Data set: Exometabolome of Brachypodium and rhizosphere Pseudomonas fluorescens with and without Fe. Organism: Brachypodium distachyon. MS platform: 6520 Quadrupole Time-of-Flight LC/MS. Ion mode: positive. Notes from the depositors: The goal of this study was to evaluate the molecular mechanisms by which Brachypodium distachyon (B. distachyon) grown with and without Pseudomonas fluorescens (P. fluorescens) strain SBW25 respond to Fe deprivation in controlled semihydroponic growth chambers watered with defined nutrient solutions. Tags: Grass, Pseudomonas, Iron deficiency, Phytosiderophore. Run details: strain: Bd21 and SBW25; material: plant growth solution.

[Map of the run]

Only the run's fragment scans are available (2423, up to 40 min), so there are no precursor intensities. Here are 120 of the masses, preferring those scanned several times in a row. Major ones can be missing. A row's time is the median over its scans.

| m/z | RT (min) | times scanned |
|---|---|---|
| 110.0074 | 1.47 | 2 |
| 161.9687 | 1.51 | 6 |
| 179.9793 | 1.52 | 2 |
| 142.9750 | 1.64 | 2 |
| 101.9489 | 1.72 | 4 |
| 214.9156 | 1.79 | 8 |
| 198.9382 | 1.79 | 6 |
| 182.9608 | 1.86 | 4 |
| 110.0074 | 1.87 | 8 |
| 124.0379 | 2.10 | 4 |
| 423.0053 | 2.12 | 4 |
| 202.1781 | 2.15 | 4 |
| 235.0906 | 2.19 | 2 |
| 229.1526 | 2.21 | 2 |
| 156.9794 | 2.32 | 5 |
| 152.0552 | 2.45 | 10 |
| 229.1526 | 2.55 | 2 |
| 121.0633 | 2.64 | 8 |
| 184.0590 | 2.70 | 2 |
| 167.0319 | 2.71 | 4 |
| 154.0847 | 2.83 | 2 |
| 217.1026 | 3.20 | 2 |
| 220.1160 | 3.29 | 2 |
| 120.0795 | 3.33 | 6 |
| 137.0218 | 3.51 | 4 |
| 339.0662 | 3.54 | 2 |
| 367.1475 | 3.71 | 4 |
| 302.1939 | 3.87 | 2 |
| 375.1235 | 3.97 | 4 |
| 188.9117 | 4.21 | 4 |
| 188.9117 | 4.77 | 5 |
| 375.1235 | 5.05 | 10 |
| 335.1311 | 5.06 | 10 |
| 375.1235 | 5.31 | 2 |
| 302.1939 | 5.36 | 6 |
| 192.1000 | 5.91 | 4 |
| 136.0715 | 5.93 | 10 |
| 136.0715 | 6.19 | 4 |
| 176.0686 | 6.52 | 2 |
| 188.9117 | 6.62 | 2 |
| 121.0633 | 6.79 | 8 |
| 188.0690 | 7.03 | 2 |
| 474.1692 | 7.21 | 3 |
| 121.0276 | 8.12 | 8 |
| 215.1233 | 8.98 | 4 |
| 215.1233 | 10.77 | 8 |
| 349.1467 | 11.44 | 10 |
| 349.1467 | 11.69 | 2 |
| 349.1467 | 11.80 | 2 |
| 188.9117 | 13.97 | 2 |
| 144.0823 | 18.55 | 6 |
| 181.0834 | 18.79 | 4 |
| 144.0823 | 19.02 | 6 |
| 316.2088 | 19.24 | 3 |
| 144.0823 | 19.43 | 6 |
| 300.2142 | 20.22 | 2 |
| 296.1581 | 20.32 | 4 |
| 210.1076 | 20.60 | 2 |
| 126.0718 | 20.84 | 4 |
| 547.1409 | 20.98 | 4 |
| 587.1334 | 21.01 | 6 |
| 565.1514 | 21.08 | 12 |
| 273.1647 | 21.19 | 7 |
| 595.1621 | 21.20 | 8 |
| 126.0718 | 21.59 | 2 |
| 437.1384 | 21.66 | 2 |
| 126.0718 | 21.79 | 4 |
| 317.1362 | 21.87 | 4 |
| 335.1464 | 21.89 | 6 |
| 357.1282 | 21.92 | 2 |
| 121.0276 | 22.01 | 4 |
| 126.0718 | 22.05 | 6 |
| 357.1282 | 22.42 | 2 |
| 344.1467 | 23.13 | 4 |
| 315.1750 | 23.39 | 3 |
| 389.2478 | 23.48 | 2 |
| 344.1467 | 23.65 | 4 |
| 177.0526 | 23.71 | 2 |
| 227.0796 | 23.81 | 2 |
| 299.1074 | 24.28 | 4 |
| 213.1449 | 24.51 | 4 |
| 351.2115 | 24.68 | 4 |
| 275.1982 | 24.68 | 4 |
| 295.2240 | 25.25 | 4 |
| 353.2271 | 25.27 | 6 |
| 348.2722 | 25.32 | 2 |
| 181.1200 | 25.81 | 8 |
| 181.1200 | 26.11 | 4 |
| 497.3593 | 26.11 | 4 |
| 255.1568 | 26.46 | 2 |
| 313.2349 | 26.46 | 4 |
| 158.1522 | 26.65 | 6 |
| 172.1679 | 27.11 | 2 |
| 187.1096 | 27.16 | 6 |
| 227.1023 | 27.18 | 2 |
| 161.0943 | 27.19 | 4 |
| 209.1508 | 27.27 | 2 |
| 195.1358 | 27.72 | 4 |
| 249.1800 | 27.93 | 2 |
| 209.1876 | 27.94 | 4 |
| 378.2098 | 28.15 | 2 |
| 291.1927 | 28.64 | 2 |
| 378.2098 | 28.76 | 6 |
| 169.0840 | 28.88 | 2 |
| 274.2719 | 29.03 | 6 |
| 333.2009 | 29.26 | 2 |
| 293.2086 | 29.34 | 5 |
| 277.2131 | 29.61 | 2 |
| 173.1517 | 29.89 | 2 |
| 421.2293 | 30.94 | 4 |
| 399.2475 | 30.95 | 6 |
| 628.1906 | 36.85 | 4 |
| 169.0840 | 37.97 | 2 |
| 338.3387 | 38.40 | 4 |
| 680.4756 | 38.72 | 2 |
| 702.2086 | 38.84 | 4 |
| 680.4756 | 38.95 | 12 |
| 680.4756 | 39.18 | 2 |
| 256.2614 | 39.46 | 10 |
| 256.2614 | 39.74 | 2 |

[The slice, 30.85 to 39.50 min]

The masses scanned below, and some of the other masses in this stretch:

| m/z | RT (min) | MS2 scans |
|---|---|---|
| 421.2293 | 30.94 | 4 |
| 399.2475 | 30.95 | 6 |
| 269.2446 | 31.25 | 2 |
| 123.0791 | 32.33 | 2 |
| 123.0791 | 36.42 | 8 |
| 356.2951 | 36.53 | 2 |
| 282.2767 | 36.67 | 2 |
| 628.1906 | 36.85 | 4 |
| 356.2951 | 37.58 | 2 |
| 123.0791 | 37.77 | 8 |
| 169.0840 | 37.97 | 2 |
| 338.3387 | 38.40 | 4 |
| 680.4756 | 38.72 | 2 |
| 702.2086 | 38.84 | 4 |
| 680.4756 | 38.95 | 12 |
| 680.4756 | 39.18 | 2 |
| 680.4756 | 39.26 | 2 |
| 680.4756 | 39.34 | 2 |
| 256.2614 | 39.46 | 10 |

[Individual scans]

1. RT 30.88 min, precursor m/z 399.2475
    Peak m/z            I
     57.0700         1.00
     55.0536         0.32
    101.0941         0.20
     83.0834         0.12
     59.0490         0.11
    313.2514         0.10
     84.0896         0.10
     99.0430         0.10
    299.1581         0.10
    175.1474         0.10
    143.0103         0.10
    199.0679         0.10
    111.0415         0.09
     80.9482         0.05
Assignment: Likely Tri(butoxyethyl)phosphate, CCCCOCCOP(=O)(OCCOCCCC)OCCOCCCC (C18H39O7P, [M+H]+).
Annotated peaks:
55.0536 C4H7+
57.0700 C4H9+ (*CCCC)
59.0490 C3H7O+
99.0430 C5H7O2+
143.0103 C2H8O5P+
175.1474 C13H19+
299.1581 C12H28O6P+ (*OP(=O)(OCCOCCCC)OCCOCCCC)
Ranked candidates for C18H39O7P [M+H]+:
76% Tri(butoxyethyl)phosphate, CCCCOCCOP(=O)(OCCOCCCC)OCCOCCCC
4% tris[2-(2-methylpropoxy)ethyl] phosphate, CC(C)COCCOP(=O)(OCCOCC(C)C)OCCOCC(C)C
3% tris[2-[(2-methylpropan-2-yl)oxy]ethyl] phosphate, CC(C)(C)OCCOP(=O)(OCCOC(C)(C)C)OCCOC(C)(C)C
17% other

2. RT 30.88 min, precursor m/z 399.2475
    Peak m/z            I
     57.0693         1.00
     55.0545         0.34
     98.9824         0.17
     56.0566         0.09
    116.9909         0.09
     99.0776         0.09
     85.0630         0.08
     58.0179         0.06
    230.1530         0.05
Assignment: [M+H]+ of C18H39O7P; best candidate, uncertain: Tri(butoxyethyl)phosphate, CCCCOCCOP(=O)(OCCOCCCC)OCCOCCCC.
Annotated peaks:
55.0545 C4H7+
57.0693 C4H9+
85.0630 C5H9O+
98.9824 H4O4P+
Ranked candidates for C18H39O7P [M+H]+:
51% Tri(butoxyethyl)phosphate, CCCCOCCOP(=O)(OCCOCCCC)OCCOCCCC
22% tris[2-(2-methylpropoxy)ethyl] phosphate, CC(C)COCCOP(=O)(OCCOCC(C)C)OCCOCC(C)C
3% tris(2-butan-2-yloxyethyl) phosphate, CCC(C)OCCOP(=O)(OCCOC(C)CC)OCCOC(C)CC
24% other

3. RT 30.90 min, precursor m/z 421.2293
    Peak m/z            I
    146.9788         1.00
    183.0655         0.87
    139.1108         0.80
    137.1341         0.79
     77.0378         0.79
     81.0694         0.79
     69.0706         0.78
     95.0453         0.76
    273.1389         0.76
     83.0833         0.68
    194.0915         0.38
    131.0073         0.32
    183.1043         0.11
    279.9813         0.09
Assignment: Elutes with scan 1, and together they fit one molecule, C18H39O7P, as [M+H]+ there and [M+Na]+ here. That would make the ion C18H39NaO7P+.

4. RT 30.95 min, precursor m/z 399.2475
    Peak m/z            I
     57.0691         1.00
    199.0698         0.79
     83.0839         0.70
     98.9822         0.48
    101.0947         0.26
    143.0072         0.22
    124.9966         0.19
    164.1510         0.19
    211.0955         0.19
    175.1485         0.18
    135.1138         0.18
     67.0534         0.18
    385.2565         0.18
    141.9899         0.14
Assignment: Composition C18H40O7P+; not identified further. This scan alone may not settle the call.

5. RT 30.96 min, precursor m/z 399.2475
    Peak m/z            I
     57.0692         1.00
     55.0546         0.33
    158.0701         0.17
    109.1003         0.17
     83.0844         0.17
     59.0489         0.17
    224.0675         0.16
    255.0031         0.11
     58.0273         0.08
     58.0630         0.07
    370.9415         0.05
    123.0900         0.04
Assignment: Likely Tri(butoxyethyl)phosphate, CCCCOCCOP(=O)(OCCOCCCC)OCCOCCCC (C18H39O7P, [M+H]+). Likely class: Organic phosphoric acids and derivatives.
Annotated peaks:
55.0546 C4H7+
57.0692 C4H9+ (*CCCC)
59.0489 C3H7O+
83.0844 C6H11+
109.1003 C8H13+
Ranked candidates for C18H39O7P [M+H]+:
87% Tri(butoxyethyl)phosphate, CCCCOCCOP(=O)(OCCOCCCC)OCCOCCCC
13% other

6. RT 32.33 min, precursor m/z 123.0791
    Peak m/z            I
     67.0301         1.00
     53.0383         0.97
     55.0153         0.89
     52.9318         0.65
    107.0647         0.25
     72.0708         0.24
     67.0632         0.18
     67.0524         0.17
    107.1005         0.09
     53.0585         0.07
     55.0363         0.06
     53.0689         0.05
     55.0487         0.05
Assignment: Ion C8H11O+, likely [M+H]+ of C8H10O; structure open. Much of the strong signal is not assigned to this ion.

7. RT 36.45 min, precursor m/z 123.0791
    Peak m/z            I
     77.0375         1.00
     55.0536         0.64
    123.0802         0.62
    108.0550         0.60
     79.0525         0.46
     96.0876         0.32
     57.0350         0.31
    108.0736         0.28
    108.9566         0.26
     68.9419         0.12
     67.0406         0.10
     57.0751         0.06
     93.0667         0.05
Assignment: Ion C8H11O+, likely [M+H]+ of C8H10O; structure open.
Annotated peaks:
55.0536 C4H7+ (loss of C4H4O)
77.0375 C6H5+ (loss of C2H6O)
79.0525 C6H7+ (loss of C2H4O)
123.0802 precursor
Ranked candidates for C8H10O [M+H]+:
33% 2,5-dimethylphenol, Cc1ccc(C)c(O)c1
9% 3,4-Xylenol, Cc1ccc(O)cc1C
3% 3-methyl-5,6-dihydro-4H-cyclopenta[b]furan, Cc1coc2c1CCC2
55% other

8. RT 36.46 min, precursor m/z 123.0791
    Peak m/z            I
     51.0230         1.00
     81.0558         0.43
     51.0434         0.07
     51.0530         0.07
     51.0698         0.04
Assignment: Ion C8H11O+, likely [M+H]+ of C8H10O; structure open. This scan alone may not settle the call.
Annotated peaks:
51.0230 C4H3+ (loss of C4H8O)
Ranked candidates for C8H10O [M+H]+:
26% 2-Phenylethanol, OCCc1ccccc1
5% 2-Ethylphenol, CCc1ccccc1O
69% other

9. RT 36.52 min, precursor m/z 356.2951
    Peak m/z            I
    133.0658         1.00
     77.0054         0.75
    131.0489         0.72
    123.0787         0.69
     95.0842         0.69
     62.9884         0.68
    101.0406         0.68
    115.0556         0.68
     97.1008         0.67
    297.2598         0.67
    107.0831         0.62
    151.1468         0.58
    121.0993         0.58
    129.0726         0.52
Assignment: Fragments with one fitting formula: 151.1468 C11H19+, 97.1008 C7H13+, 95.0842 C7H11+. No confident formula. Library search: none.

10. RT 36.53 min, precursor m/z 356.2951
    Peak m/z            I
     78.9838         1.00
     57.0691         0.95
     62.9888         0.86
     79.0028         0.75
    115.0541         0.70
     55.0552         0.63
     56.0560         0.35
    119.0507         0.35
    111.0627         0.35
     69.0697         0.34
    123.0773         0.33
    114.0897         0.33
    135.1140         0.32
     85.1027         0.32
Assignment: Fragments with one fitting formula: 115.0541 C9H7+, 69.0697 C5H9+, 57.0691 C4H9+. No confident formula. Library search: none.

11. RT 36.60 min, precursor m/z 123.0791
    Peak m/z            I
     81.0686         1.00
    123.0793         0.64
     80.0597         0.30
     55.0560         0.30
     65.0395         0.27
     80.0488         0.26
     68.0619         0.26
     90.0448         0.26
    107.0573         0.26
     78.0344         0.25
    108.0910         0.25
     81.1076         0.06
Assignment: Tentative composition C8H11O+.

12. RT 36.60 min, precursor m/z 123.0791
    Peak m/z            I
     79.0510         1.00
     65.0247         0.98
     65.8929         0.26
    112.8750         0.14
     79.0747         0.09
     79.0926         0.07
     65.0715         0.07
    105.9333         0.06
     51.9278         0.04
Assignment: Composition C8H11O+; not identified further. This scan alone may not settle the call. Much of the strong signal is not assigned to this ion.

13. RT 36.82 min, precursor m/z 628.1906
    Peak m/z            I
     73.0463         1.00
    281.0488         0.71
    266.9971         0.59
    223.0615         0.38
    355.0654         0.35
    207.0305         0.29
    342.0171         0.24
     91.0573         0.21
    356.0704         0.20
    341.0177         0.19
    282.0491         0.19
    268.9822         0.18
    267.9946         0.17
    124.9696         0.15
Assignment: Reads as siloxane background ion.

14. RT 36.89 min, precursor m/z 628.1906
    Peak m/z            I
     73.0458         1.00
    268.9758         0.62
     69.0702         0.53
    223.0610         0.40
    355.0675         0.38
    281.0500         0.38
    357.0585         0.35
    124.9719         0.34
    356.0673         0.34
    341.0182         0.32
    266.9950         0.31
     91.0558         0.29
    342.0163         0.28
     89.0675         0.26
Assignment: Fragments with one fitting formula: 69.0702 C5H9+. No confident formula. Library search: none.

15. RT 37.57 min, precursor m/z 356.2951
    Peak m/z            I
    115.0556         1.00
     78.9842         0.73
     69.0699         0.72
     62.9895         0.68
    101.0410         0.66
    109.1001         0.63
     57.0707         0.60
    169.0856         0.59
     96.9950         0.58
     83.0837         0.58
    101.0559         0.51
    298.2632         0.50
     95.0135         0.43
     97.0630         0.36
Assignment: Fragments with one fitting formula: 109.1001 C8H13+, 69.0699 C5H9+. No confident formula. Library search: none.

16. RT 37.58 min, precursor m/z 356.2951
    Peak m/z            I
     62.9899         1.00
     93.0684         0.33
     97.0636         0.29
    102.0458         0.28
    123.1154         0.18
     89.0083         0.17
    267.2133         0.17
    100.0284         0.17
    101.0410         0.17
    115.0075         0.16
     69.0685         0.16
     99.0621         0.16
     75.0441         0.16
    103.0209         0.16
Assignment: Tentative formulas, best first: C21H42NOS+, score 0.54. The first would be C21H41NOS as [M+H]+. Assuming C21H42NOS+: assigned product ions: 267.2133 C17H31S+, 123.1154 C9H15+, 103.0209 C4H7OS+, 101.0410 C5H9S+, 97.0636 C6H9O+, 93.0684 C7H9+, 69.0685 C5H9+, 62.9899 CH3OS+. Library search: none.

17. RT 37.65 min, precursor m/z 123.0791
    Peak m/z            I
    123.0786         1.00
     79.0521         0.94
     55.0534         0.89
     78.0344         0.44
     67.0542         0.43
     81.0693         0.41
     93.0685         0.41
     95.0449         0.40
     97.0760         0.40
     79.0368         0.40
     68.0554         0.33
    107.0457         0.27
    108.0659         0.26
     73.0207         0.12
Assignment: Composition C8H11O+; not identified further. Much of the strong signal is not assigned to this ion.

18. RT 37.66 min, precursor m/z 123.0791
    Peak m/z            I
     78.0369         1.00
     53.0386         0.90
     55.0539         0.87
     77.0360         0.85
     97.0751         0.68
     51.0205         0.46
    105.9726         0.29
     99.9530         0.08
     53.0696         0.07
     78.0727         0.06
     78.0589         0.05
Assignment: Ion C8H11O+, likely [M+H]+ of C8H10O; structure open. Much of the strong signal is not assigned to this ion.

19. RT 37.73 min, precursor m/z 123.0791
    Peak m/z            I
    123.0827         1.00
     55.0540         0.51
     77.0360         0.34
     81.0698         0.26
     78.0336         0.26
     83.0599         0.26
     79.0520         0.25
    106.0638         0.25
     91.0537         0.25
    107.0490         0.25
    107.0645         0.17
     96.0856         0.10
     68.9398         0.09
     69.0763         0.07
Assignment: Neutral losses: CH4O to 91.0537, C2H2O to 81.0698. Fragments with one fitting formula: 107.0490 C7H7O+, 91.0537 C7H7+, 83.0599 C4H7N2+, 81.0698 C6H9+, 78.0336 C5H4N+, 55.0540 C4H7+. No confident formula. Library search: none.

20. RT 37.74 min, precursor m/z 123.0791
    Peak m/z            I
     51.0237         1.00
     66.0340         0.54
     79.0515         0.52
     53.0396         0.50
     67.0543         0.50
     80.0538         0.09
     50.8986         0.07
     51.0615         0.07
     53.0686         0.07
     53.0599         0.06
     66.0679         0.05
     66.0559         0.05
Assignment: Tentative composition C8H11O+. This scan alone may not settle the call.

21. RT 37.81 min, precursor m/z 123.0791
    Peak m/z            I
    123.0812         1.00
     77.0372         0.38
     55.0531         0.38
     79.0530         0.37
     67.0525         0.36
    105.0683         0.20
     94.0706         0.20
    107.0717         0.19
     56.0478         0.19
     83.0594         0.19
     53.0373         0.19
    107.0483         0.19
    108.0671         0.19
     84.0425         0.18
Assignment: Neutral losses: H2O to 105.0683, C2H6O to 77.0372. Fragments with one fitting formula: 105.0683 C8H9+, 83.0594 C4H7N2+, 79.0530 C6H7+, 77.0372 C6H5+, 55.0531 C4H7+. No confident formula. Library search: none.

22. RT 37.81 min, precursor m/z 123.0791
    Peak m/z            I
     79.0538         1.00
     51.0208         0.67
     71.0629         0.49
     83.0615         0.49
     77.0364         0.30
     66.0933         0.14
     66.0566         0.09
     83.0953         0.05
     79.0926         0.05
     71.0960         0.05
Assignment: Composition C8H11O+; not identified further. This scan alone may not settle the call. Much of the strong signal is not assigned to this ion.

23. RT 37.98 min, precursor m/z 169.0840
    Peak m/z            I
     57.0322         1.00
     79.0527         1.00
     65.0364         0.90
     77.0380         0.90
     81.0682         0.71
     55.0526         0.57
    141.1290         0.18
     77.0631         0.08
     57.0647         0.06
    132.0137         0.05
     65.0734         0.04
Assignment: Composition C9H13O3+; not identified further.
Annotated peaks:
57.0322 C3H5O+
77.0380 C6H5+ (loss of C3H8O3)
79.0527 C6H7+ (loss of C3H6O3)
81.0682 C6H9+ (loss of C3H4O3)

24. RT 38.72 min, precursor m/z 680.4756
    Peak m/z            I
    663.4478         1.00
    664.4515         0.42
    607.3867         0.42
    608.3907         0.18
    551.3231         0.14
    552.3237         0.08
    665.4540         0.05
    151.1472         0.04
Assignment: Composition C42H67NO4P+; not identified further. This ion alone may not settle the call.
Annotated peaks:
151.1472 C11H19+
551.3231 C34H48O4P+
607.3867 C38H56O4P+ (loss of C4H11N)
663.4478 C42H64O4P+ (loss of NH3)

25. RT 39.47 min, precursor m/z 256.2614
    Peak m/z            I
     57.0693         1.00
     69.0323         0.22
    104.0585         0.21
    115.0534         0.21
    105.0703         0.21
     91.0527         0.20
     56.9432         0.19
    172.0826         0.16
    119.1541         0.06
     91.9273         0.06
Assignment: Composition C16H34NO+; not identified further.
Annotated peaks:
57.0693 C4H9+
69.0323 C4H5O+

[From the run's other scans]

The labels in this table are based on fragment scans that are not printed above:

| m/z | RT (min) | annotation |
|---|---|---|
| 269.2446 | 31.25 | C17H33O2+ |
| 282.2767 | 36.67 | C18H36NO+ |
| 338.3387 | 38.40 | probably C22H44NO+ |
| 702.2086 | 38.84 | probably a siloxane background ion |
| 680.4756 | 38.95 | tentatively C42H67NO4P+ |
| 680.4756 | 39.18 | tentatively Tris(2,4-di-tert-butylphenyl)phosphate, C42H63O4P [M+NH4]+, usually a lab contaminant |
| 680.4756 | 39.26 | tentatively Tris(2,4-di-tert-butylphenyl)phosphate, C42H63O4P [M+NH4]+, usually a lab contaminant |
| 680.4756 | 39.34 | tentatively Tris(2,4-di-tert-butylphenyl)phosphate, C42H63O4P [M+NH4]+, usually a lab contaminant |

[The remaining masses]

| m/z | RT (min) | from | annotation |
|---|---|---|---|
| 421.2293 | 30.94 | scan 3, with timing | probably [M+Na]+ of the molecule that gives 399.2475 (likely Tri(butoxyethyl)phosphate), usually a lab contaminant |
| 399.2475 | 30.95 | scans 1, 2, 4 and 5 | likely Tri(butoxyethyl)phosphate, C18H39O7P [M+H]+, usually a lab contaminant |
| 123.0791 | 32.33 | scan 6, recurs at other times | probably C8H10O [M+H]+ (the spectrum may be mixed) (perhaps background, or a peak's tail) |
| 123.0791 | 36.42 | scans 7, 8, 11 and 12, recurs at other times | probably C8H10O [M+H]+ (perhaps background, or a peak's tail) |
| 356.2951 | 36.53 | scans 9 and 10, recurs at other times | unassigned (perhaps background, or a peak's tail) |
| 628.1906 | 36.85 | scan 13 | probably a siloxane background ion |
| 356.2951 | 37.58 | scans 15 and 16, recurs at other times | unassigned (perhaps background, or a peak's tail) |
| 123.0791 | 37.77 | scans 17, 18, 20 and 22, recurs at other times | probably C8H10O [M+H]+ (the spectrum may be mixed) (perhaps background, or a peak's tail) |
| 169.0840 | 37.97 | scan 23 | C9H13O3+ |
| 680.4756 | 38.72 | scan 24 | probably C42H67NO4P+ |
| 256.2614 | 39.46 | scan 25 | C16H34NO+ |

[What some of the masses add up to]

- At 30.95 min, 2 masses probably come from one molecule, likely Tri(butoxyethyl)phosphate (C18H39O7P), usually a lab contaminant: 399.2475 [M+H]+ and 421.2293 [M+Na]+.